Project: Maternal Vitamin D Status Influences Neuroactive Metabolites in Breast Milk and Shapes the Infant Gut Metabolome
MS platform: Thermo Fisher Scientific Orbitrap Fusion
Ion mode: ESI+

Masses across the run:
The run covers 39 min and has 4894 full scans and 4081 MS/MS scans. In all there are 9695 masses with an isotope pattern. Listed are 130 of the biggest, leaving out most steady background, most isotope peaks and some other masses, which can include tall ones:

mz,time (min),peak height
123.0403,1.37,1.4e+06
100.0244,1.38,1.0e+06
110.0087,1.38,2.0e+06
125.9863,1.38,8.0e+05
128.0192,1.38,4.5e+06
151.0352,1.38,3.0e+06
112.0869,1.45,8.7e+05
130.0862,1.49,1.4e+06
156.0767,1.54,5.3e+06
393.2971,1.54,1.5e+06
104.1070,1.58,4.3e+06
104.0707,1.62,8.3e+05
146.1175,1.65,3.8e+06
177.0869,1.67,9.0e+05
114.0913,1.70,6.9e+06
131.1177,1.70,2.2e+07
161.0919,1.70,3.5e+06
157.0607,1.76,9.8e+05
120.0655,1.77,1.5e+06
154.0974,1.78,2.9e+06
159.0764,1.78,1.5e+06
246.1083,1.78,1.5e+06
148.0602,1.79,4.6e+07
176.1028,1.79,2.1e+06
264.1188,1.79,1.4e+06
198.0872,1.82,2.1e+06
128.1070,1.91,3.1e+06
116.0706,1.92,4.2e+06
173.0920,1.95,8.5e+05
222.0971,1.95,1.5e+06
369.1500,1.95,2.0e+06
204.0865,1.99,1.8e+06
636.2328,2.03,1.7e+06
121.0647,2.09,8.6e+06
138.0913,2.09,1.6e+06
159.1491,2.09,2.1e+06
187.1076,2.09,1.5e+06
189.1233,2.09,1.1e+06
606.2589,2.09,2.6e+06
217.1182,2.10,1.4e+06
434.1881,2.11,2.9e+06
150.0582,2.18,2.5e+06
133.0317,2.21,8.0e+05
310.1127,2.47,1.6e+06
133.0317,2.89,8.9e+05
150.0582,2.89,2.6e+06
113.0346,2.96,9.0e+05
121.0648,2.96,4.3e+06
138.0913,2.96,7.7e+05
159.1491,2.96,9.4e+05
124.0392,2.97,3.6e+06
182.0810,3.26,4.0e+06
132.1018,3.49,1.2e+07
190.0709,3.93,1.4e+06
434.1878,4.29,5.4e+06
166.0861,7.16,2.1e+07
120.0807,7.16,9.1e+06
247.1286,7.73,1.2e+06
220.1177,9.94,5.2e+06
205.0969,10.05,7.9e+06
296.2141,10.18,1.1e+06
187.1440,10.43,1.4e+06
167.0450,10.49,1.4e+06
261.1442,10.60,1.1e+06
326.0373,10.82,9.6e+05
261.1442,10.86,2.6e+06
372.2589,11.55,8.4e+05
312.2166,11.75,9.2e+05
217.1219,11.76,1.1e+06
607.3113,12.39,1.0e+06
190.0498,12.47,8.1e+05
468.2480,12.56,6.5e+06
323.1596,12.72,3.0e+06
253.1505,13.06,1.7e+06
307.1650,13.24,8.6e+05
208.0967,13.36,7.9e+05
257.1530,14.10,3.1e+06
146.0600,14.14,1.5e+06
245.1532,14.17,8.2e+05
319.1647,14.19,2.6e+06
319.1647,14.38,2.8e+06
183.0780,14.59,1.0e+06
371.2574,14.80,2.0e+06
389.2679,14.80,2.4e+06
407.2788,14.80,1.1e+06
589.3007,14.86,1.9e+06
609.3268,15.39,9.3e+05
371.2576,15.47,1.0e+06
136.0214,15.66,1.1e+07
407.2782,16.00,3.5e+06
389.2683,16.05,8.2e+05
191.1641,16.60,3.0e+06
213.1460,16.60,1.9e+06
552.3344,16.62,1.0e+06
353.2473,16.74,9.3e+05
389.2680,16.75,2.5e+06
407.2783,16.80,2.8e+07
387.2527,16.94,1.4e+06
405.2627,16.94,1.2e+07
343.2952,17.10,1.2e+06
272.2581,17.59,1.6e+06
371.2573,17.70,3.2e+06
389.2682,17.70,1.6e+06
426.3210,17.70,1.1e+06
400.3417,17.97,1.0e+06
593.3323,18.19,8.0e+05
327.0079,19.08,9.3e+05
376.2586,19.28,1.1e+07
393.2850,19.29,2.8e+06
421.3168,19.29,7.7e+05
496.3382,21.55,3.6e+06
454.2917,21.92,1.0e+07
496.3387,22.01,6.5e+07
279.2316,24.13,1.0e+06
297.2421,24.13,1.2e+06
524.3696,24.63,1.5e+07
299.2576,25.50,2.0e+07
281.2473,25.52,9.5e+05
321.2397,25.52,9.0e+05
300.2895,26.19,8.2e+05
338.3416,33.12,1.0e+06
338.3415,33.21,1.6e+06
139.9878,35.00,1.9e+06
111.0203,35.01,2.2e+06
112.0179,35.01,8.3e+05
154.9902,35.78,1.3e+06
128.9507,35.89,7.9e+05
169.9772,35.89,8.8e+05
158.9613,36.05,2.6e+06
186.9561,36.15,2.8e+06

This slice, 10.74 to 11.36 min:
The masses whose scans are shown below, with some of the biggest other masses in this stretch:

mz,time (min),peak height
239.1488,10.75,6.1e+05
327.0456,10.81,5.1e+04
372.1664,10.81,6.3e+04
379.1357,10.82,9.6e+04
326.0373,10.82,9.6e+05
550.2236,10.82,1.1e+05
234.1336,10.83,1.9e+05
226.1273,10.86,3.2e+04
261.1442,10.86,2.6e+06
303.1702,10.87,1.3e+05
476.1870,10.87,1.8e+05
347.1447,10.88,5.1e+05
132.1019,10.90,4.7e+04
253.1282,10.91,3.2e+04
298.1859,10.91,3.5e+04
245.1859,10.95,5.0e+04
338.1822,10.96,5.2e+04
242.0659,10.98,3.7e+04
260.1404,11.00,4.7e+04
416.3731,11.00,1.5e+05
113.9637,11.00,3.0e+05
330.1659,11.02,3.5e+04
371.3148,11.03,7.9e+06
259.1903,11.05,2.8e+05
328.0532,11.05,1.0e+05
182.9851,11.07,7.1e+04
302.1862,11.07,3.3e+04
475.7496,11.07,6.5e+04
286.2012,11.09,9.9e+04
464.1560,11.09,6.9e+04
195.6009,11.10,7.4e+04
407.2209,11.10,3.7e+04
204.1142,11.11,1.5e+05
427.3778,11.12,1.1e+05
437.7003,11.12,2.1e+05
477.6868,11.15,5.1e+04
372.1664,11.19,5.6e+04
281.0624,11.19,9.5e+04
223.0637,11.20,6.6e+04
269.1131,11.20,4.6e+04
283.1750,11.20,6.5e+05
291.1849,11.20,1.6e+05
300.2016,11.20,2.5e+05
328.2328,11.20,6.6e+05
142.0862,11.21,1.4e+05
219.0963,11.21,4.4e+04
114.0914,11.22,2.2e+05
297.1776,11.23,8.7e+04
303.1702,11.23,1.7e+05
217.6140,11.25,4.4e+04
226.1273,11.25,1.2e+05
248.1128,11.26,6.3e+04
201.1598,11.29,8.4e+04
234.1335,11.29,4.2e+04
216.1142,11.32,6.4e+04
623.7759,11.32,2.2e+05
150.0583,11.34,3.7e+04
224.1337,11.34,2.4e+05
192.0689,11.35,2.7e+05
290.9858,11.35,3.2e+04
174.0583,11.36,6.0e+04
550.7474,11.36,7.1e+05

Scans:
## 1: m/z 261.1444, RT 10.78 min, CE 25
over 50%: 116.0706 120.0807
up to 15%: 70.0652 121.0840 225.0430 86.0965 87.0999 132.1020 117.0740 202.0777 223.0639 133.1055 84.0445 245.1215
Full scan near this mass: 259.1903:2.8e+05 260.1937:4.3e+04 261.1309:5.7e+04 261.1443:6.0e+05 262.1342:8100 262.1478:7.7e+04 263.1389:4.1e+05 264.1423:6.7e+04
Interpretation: Ion C11H21N2O5+, likely [M+H]+ of C11H20N2O5; structure open. (p = 0.93). Likely class: Carboxylic acids and derivatives.
Peaks: 70.0652 C4H8N+; 116.0706 C5H10NO2+; 120.0807 C8H10N+

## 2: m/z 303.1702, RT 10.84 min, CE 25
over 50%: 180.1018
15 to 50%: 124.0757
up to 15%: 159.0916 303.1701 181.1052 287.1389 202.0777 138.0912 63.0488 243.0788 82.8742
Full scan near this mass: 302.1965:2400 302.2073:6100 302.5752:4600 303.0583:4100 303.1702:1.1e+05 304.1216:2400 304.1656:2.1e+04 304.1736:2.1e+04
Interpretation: Ion formula probably C17H23N2O3+. (p = 0.53).
Peaks: 124.0757 C7H10NO+; 159.0916 C10H11N2+; 180.1018 C10H14NO2+; 287.1389 C16H19N2O3+ (CH4 lost); 303.1701 C17H23N2O3+ precursor

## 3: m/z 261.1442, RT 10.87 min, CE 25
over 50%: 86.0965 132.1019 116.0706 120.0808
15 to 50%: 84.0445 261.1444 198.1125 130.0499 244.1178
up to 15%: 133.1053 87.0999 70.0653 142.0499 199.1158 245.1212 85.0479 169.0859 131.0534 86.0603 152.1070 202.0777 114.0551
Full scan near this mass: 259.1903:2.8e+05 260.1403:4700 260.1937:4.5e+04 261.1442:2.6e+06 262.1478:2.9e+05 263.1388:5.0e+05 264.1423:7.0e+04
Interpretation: Composition C11H21N2O5+; not identified further. (p = 1.00).
Peaks: 70.0653 C4H8N+; 84.0445 C4H6NO+; 86.0965 C5H12N+; 116.0706 C5H10NO2+; 120.0808 C8H10N+; 130.0499 C5H8NO3+; 132.1019 C6H14NO2+; 142.0499 C6H8NO3+; 198.1125 C10H16NO3+ (CH5NO2 lost); 244.1178 C11H18NO5+ (NH3 lost); 261.1444 C11H21N2O5+ precursor

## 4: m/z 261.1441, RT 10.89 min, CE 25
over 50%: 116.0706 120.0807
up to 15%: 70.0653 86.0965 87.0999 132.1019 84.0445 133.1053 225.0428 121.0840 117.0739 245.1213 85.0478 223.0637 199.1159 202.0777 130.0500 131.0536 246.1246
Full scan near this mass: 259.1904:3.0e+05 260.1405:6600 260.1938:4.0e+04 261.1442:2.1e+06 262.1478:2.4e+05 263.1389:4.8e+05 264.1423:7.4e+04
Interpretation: Ion C11H21N2O5+, likely [M+H]+ of C11H20N2O5; structure open. (p = 0.92).
Peaks: 70.0653 C4H8N+; 84.0445 C4H6NO+; 86.0965 C5H12N+; 116.0706 C5H10NO2+; 120.0807 C8H10N+; 132.1019 C6H14NO2+

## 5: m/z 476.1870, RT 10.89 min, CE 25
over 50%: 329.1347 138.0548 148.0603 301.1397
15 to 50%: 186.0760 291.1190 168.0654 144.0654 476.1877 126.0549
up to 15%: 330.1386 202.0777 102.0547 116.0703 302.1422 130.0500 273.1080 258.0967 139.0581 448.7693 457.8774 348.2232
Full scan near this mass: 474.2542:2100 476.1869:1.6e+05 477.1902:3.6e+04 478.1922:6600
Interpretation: Formula C19H29N3O11, ion [M+H]+. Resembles (anNAM)-Ae (OC1C2COC(O2)C(NC(C)=O)C1OC(C)C(=O)NC(C)C(=O)NC(CCC(=O)O)C(=O)O) but not peak for peak; possibly an isomer.
Peaks: 102.0547 C4H8NO2+; 116.0703 C5H10NO2+; 126.0549 C6H8NO2+; 130.0500 C5H8NO3+; 138.0548 C7H8NO2+; 144.0654 C6H10NO3+; 148.0603 C5H10NO4+; 168.0654 C8H10NO3+; 186.0760 C8H12NO4+; 258.0967 C11H16NO6+; 301.1397 C13H21N2O6+; 329.1347 C14H21N2O7+; 476.1877 C19H30N3O11+ precursor

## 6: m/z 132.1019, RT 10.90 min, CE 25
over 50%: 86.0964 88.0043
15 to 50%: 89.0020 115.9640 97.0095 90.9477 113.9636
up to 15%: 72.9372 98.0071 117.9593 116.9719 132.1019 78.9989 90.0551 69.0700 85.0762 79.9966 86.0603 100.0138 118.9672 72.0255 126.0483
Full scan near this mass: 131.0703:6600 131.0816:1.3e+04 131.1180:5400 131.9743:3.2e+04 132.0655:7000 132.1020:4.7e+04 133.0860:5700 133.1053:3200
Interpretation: Ion C6H14NO2+, likely [M+H]+ of C6H13NO2; structure open. Some main peaks are unassigned, so the spectrum may be mixed.

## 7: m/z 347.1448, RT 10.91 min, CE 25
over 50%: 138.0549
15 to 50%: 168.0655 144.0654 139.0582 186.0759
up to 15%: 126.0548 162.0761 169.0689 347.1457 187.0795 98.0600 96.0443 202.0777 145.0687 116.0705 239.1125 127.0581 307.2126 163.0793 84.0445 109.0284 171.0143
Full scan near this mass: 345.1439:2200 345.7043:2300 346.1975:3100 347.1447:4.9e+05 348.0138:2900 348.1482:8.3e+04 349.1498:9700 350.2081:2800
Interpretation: Tentatively (NAM)-A, CC(=O)NC1C(O)OC(CO)C(O)C1OC(C)C(=O)NC(C)C(=O)O (C14H24N2O9, [M+H-H2O]+). (p = 0.50).
Chance of each structure for C14H24N2O9 [M+H-H2O]+: (NAM)-A, CC(=O)NC1C(O)OC(CO)C(O)C1OC(C)C(=O)NC(C)C(=O)O (0.50); something else (0.50)
Peaks: 96.0443 C5H6NO+; 98.0600 C5H8NO+; 126.0548 C6H8NO2+; 138.0549 C7H8NO2+; 144.0654 C6H10NO3+; 162.0761 C6H12NO4+; 168.0655 C8H10NO3+; 186.0759 C8H12NO4+; 347.1457 C14H23N2O8+ precursor

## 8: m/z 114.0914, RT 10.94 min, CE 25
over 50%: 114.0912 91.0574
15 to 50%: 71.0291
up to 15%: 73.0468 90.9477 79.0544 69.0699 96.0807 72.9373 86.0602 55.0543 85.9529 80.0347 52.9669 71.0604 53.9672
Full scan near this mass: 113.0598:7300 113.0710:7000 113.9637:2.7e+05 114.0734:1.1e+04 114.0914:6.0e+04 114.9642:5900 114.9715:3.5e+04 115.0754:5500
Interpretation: Composition C6H12NO+; not identified further. A better scan would help confirm this. The spectrum may be mixed.

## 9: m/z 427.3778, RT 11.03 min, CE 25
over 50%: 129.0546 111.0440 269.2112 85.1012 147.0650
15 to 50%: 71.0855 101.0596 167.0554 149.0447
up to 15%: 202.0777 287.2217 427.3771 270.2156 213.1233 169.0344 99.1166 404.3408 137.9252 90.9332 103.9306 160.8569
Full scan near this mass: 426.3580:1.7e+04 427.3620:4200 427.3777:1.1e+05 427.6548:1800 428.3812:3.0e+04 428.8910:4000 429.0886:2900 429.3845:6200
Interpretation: Ion C26H51O4+, likely [M+H]+ of C26H50O4; structure open. (p = 0.99).
Chance of each structure for C26H50O4 [M+H]+: bis(8-methylnonyl) hexanedioate, CC(C)CCCCCCCOC(=O)CCCCC(=O)OCCCCCCCC(C)C (0.21); didecyl hexanedioate, CCCCCCCCCCOC(=O)CCCCC(=O)OCCCCCCCCCC (0.05); CC(C)CCCC(C)CCOC(=O)CCCCC(=O)OCCC(C)CCCC(C)C (in silico) (0.04); bis(5-methyl-2-propan-2-ylhexyl) hexanedioate, CC(C)CCC(COC(=O)CCCCC(=O)OCC(CCC(C)C)C(C)C)C(C)C (0.04); bis(2-ethyloctyl) hexanedioate, CCCCCCC(CC)COC(=O)CCCCC(=O)OCC(CC)CCCCCC (0.04); something else (0.62)
Peaks: 71.0855 C5H11+; 85.1012 C6H13+; 99.1166 C7H15+; 101.0596 C5H9O2+; 111.0440 C6H7O2+; 129.0546 C6H9O3+; 147.0650 C6H11O4+; 269.2112 C16H29O3+; 287.2217 C16H31O4+; 427.3771 C26H51O4+ precursor

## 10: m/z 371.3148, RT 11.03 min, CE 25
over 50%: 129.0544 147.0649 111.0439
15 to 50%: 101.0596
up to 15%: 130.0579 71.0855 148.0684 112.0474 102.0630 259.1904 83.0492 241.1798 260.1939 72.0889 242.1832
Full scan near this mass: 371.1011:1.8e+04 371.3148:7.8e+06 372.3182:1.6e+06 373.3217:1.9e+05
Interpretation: Level 3: C22H42O4 | [M+H]+ | Di(2-ethylhexyl) adipate or isomer | CCCCC(CC)COC(=O)CCCCC(=O)OCC(CC)CCCC.
Peaks: 71.0855 C5H11+; 83.0492 C5H7O+; 101.0596 C5H9O2+; 111.0439 C6H7O2+; 129.0544 C6H9O3+; 147.0649 C6H11O4+; 241.1798 C14H25O3+; 259.1904 C14H27O4+

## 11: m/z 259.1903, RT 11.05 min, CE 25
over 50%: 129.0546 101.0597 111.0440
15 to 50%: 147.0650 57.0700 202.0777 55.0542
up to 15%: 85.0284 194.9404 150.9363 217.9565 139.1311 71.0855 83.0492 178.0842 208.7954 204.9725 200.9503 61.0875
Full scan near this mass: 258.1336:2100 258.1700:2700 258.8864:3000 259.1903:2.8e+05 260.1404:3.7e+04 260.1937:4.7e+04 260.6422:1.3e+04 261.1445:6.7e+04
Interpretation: Likely Mono(2-ethylhexyl) adipate, CCCCC(CC)COC(=O)CCCCC(=O)O or a close isomer (C14H26O4, [M+H]+). (p = 0.80). Likely class: Fatty Acyls.
Chance of each structure for C14H26O4 [M+H]+: Mono(2-ethylhexyl) adipate, CCCCC(CC)COC(=O)CCCCC(=O)O (0.20); Diisobutyl adipate, CC(C)COC(=O)CCCCC(=O)OCC(C)C (0.04); something else (0.76)
Peaks: 55.0542 C4H7+; 57.0700 C4H9+; 71.0855 C5H11+; 83.0492 C5H7O+; 85.0284 C4H5O2+; 101.0597 C5H9O2+; 111.0440 C6H7O2+; 129.0546 C6H9O3+; 147.0650 C6H11O4+

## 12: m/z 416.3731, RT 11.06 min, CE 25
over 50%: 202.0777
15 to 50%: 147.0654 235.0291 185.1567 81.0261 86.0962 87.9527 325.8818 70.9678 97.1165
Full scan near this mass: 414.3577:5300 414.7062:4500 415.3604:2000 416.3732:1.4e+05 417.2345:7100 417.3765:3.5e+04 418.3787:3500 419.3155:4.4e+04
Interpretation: Ion formula probably C24H50NO4+. Some main peaks are unassigned, so the spectrum may be mixed.

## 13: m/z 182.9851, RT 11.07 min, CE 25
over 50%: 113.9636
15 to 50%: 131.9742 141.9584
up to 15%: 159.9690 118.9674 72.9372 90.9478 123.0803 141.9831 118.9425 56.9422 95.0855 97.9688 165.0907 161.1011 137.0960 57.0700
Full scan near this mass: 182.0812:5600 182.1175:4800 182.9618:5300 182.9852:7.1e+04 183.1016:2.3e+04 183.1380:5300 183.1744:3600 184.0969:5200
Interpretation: Likely inorganic or metal-containing ion. (p = 0.80)

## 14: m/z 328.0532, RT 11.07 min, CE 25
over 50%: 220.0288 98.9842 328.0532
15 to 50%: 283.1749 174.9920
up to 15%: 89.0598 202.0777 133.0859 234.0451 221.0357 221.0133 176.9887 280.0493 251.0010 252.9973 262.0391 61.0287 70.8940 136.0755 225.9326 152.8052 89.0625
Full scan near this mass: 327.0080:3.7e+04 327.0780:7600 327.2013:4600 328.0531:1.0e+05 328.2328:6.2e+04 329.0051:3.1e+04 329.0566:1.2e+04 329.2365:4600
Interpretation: Small ions: 89.0598 C4H9O2+.

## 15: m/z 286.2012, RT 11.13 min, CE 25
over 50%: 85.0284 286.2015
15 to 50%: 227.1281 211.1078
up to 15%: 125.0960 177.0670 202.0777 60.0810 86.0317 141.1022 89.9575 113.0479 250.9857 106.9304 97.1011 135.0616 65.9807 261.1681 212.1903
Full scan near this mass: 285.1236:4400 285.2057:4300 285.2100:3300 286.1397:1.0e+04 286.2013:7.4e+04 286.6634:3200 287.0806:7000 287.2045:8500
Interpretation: Lipid: CAR 8:1 (C15H27NO4, [M+H]+).
Peaks: 60.0810 C3H10N+; 85.0284 C4H5O2+; 97.1011 C7H13+; 125.0960 C8H13O+; 227.1281 C12H19O4+ (C3H9N lost); 286.2015 C15H28NO4+ precursor

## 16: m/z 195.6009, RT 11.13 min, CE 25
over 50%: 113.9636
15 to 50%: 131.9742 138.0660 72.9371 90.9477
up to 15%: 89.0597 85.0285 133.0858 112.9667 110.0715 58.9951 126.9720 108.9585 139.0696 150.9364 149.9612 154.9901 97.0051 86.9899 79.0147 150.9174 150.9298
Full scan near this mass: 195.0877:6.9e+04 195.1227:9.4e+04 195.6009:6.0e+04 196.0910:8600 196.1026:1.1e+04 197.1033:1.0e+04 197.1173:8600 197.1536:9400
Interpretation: Likely inorganic or metal-containing ion. (p = 0.65) The spectrum may be mixed.

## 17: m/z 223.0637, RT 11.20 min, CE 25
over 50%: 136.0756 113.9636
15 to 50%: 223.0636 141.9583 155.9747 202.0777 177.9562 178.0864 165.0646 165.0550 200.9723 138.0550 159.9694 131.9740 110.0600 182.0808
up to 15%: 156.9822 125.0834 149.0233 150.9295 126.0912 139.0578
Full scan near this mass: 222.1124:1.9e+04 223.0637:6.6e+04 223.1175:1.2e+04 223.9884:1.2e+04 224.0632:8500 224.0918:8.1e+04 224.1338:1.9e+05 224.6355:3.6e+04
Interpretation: Small ions: 136.0756 C8H10NO+, 110.0600 C6H8NO+.

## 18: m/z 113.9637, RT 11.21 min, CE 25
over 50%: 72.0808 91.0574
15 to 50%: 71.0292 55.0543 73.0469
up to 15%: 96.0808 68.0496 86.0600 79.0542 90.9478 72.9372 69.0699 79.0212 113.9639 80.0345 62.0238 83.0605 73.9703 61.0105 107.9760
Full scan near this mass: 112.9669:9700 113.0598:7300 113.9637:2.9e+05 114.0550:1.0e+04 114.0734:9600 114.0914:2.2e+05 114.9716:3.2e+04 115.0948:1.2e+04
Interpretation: Unknown.

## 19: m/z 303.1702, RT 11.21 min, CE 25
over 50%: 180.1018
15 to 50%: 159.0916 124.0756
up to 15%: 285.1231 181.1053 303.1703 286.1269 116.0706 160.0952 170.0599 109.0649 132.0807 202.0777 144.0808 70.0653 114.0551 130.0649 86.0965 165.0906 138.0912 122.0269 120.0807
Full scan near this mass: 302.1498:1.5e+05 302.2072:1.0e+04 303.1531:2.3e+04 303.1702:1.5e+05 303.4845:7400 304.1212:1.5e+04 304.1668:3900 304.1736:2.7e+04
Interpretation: Ion formula probably C17H23N2O3+. (p = 0.53).
Peaks: 109.0649 C7H9O+; 116.0706 C5H10NO2+; 124.0756 C7H10NO+; 132.0807 C9H10N+; 159.0916 C10H11N2+; 170.0599 C11H8NO+; 180.1018 C10H14NO2+; 303.1703 C17H23N2O3+ precursor

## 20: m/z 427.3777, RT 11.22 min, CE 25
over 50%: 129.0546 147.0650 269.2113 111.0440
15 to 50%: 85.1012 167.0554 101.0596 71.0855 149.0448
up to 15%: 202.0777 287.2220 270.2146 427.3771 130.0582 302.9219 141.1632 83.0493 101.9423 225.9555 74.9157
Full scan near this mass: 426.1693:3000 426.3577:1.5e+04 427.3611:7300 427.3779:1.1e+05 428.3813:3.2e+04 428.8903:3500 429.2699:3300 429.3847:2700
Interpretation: Ion C26H51O4+, likely [M+H]+ of C26H50O4; structure open. (p = 0.99). Likely class: Fatty Acyls.
Chance of each structure for C26H50O4 [M+H]+: bis(8-methylnonyl) hexanedioate, CC(C)CCCCCCCOC(=O)CCCCC(=O)OCCCCCCCC(C)C (0.21); didecyl hexanedioate, CCCCCCCCCCOC(=O)CCCCC(=O)OCCCCCCCCCC (0.05); CC(C)CCCC(C)CCOC(=O)CCCCC(=O)OCCC(C)CCCC(C)C (in silico) (0.04); bis(5-methyl-2-propan-2-ylhexyl) hexanedioate, CC(C)CCC(COC(=O)CCCCC(=O)OCC(CCC(C)C)C(C)C)C(C)C (0.04); bis(2-ethyloctyl) hexanedioate, CCCCCCC(CC)COC(=O)CCCCC(=O)OCC(CC)CCCCCC (0.04); something else (0.62)
Peaks: 71.0855 C5H11+; 83.0493 C5H7O+; 85.1012 C6H13+; 101.0596 C5H9O2+; 111.0440 C6H7O2+; 129.0546 C6H9O3+; 141.1632 C10H21+; 147.0650 C6H11O4+; 269.2113 C16H29O3+; 287.2220 C16H31O4+; 427.3771 C26H51O4+ precursor

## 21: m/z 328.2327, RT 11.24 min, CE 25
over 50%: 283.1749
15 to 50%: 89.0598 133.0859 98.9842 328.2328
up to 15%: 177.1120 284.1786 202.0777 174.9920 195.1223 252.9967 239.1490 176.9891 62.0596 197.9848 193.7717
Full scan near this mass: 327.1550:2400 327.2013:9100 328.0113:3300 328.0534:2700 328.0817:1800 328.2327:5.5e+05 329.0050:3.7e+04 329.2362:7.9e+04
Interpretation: Tentatively CCOCCOCCOCCOCCOCCOCCO (C14H30O7, [M+NH4]+). (p = 0.61). Likely class: Organooxygen compounds.
Chance of each structure for C14H30O7 [M+NH4]+: CCOCCOCCOCCOCCOCCOCCO (0.61); something else (0.39)
Peaks: 89.0598 C4H9O2+; 133.0859 C6H13O3+; 177.1120 C8H17O4+; 283.1749 C12H27O7+ (C2H7N lost); 328.2328 C14H34NO7+ precursor

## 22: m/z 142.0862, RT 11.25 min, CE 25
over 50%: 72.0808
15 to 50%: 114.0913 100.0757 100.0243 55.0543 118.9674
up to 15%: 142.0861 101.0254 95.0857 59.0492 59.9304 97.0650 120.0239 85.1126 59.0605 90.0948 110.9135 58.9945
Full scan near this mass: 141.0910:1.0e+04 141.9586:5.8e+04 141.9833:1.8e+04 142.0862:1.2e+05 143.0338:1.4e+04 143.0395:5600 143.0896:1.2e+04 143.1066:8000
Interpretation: Composition C7H12NO2+; not identified further. (p = 0.97).
Peaks: 55.0543 C4H7+ (C3H5NO2 lost); 59.0492 C3H7O+ (C4H5NO lost); 72.0808 C4H10N+ (C3H2O2 lost); 97.0650 C6H9O+ (CH3NO lost); 100.0757 C5H10NO+ (C2H2O lost); 114.0913 C6H12NO+ (CO lost); 142.0861 C7H12NO2+ precursor

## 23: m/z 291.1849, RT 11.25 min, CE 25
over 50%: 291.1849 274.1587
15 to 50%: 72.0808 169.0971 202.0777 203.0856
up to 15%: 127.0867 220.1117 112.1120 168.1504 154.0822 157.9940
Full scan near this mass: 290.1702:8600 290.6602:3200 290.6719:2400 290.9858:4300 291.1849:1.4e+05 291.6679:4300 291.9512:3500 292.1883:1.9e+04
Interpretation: Precursor loses NH3 to 274.1587. Small ions: 127.0867 C6H11N2O+, 112.1120 C7H14N+, 72.0808 C4H10N+. Candidate ion formulas, none certain: C12H27N4O2S+, score 0.08.

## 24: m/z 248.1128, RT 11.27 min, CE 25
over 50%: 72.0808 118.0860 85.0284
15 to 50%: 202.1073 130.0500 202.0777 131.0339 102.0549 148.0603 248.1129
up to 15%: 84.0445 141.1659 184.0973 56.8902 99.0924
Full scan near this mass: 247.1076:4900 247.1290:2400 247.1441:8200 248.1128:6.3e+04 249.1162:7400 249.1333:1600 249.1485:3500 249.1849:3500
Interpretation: Ion C10H18NO6+, likely [M+H]+ of C10H17NO6; structure open. (p = 0.99).
Peaks: 72.0808 C4H10N+; 84.0445 C4H6NO+; 85.0284 C4H5O2+; 102.0549 C4H8NO2+; 118.0860 C5H12NO2+; 130.0500 C5H8NO3+; 131.0339 C5H7O4+; 148.0603 C5H10NO4+; 184.0973 C9H14NO3+ (CH2O2 + H2O lost); 202.1073 C9H16NO4+ (CH2O2 lost); 248.1129 C10H18NO6+ precursor

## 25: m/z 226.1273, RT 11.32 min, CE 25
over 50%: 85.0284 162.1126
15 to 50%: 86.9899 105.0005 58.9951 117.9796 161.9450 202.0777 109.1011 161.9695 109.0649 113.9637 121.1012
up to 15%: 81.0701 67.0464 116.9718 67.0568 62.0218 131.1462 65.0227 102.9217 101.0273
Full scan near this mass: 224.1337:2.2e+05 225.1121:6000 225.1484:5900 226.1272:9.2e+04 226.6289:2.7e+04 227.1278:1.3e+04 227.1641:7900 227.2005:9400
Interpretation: Small ions: 162.1126 C7H16NO3+, 121.1012 C9H13+, 109.1011 C8H13+, 109.0649 C7H9O+, 81.0701 C6H9+.

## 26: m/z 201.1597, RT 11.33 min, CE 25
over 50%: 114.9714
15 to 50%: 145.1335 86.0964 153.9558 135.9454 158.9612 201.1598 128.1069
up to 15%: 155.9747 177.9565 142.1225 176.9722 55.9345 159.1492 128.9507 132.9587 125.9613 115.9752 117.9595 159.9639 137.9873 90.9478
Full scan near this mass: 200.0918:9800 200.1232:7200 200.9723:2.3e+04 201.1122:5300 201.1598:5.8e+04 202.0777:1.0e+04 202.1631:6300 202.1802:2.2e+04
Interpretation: Composition C10H21N2O2+; not identified further. A better scan would help confirm this. Some main peaks are unassigned, so the spectrum may be mixed.

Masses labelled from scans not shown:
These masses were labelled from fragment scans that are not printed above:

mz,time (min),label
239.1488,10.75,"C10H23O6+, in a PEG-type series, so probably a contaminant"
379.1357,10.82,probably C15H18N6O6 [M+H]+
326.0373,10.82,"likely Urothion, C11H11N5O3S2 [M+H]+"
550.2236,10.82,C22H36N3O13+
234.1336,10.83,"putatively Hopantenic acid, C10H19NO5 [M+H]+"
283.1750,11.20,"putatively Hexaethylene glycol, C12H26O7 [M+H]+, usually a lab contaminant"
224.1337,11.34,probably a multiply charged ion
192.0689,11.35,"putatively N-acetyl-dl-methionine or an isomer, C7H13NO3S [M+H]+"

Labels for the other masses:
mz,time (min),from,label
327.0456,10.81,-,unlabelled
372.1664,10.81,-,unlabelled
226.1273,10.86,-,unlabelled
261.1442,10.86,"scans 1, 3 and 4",probably C11H20N2O5 [M+H]+
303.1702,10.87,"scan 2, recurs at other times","tentatively C17H23N2O3+ (perhaps background, or a peak's tail)"
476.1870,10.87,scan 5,"tentatively (anNAM)-Ae or an isomer, C19H29N3O11 [M+H]+"
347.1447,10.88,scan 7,"tentatively (NAM)-A, C14H24N2O9 [M+H-H2O]+"
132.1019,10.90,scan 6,probably C6H13NO2 [M+H]+ (the spectrum may be mixed)
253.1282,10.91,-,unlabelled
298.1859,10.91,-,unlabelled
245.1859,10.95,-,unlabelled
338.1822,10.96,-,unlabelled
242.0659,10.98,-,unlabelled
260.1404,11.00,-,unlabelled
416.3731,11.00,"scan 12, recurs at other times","tentatively C24H50NO4+ (the spectrum may be mixed) (perhaps background, or a peak's tail)"
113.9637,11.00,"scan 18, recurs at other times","unlabelled (perhaps background, or a peak's tail)"
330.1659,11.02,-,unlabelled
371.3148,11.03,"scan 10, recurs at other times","tentatively Di(2-ethylhexyl) adipate or an isomer, C22H42O4 [M+H]+, usually a lab contaminant (perhaps background, or a peak's tail)"
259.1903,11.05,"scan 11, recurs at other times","likely Mono(2-ethylhexyl) adipate or an isomer, C14H26O4 [M+H]+, usually a lab contaminant (perhaps background, or a peak's tail)"
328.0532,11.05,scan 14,unlabelled
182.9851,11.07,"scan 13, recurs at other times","probably an inorganic or metal-containing ion (perhaps background, or a peak's tail)"
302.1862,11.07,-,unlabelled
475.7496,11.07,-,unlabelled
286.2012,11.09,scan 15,"CAR 8:1, C15H27NO4 [M+H]+"
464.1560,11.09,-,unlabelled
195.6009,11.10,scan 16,probably an inorganic or metal-containing ion
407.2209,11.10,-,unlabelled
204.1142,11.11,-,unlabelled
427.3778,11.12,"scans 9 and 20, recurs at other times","probably C26H50O4 [M+H]+ (perhaps background, or a peak's tail)"
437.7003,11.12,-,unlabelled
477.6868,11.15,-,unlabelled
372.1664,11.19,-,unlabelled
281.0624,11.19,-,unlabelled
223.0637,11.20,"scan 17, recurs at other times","unlabelled (perhaps background, or a peak's tail)"
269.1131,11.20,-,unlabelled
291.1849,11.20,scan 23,unlabelled
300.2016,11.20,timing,"probably [M+NH4]+ of the molecule that gives 283.1750 (putatively Hexaethylene glycol), usually a lab contaminant"
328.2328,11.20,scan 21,"tentatively CCOCCOCCOCCOCCOCCOCCO, C14H30O7 [M+NH4]+, usually a lab contaminant"
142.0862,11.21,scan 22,C7H12NO2+
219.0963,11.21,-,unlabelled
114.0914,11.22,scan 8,probably C6H12NO+ (the spectrum may be mixed)
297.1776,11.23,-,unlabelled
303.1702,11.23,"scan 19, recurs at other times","tentatively C17H23N2O3+ (perhaps background, or a peak's tail)"
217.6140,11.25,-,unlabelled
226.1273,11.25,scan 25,unlabelled
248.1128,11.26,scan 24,probably C10H17NO6 [M+H]+
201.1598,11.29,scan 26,probably C10H21N2O2+ (the spectrum may be mixed)
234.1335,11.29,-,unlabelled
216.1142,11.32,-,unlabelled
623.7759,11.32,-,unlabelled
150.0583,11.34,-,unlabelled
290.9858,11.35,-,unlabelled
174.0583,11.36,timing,probably [M+H-H2O]+ of the molecule that gives 192.0689 (putatively N-acetyl-dl-methionine or an isomer)
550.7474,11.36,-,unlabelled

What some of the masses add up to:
- At 11.20 min, 2 masses probably come from one molecule, putatively Hexaethylene glycol (C12H26O7), usually a lab contaminant: 283.1750 [M+H]+ and 300.2016 [M+NH4]+.
- At 11.35 min, 2 masses probably come from one molecule, putatively N-acetyl-dl-methionine or an isomer (C7H13NO3S): 192.0689 [M+H]+ and 174.0583 [M+H-H2O]+.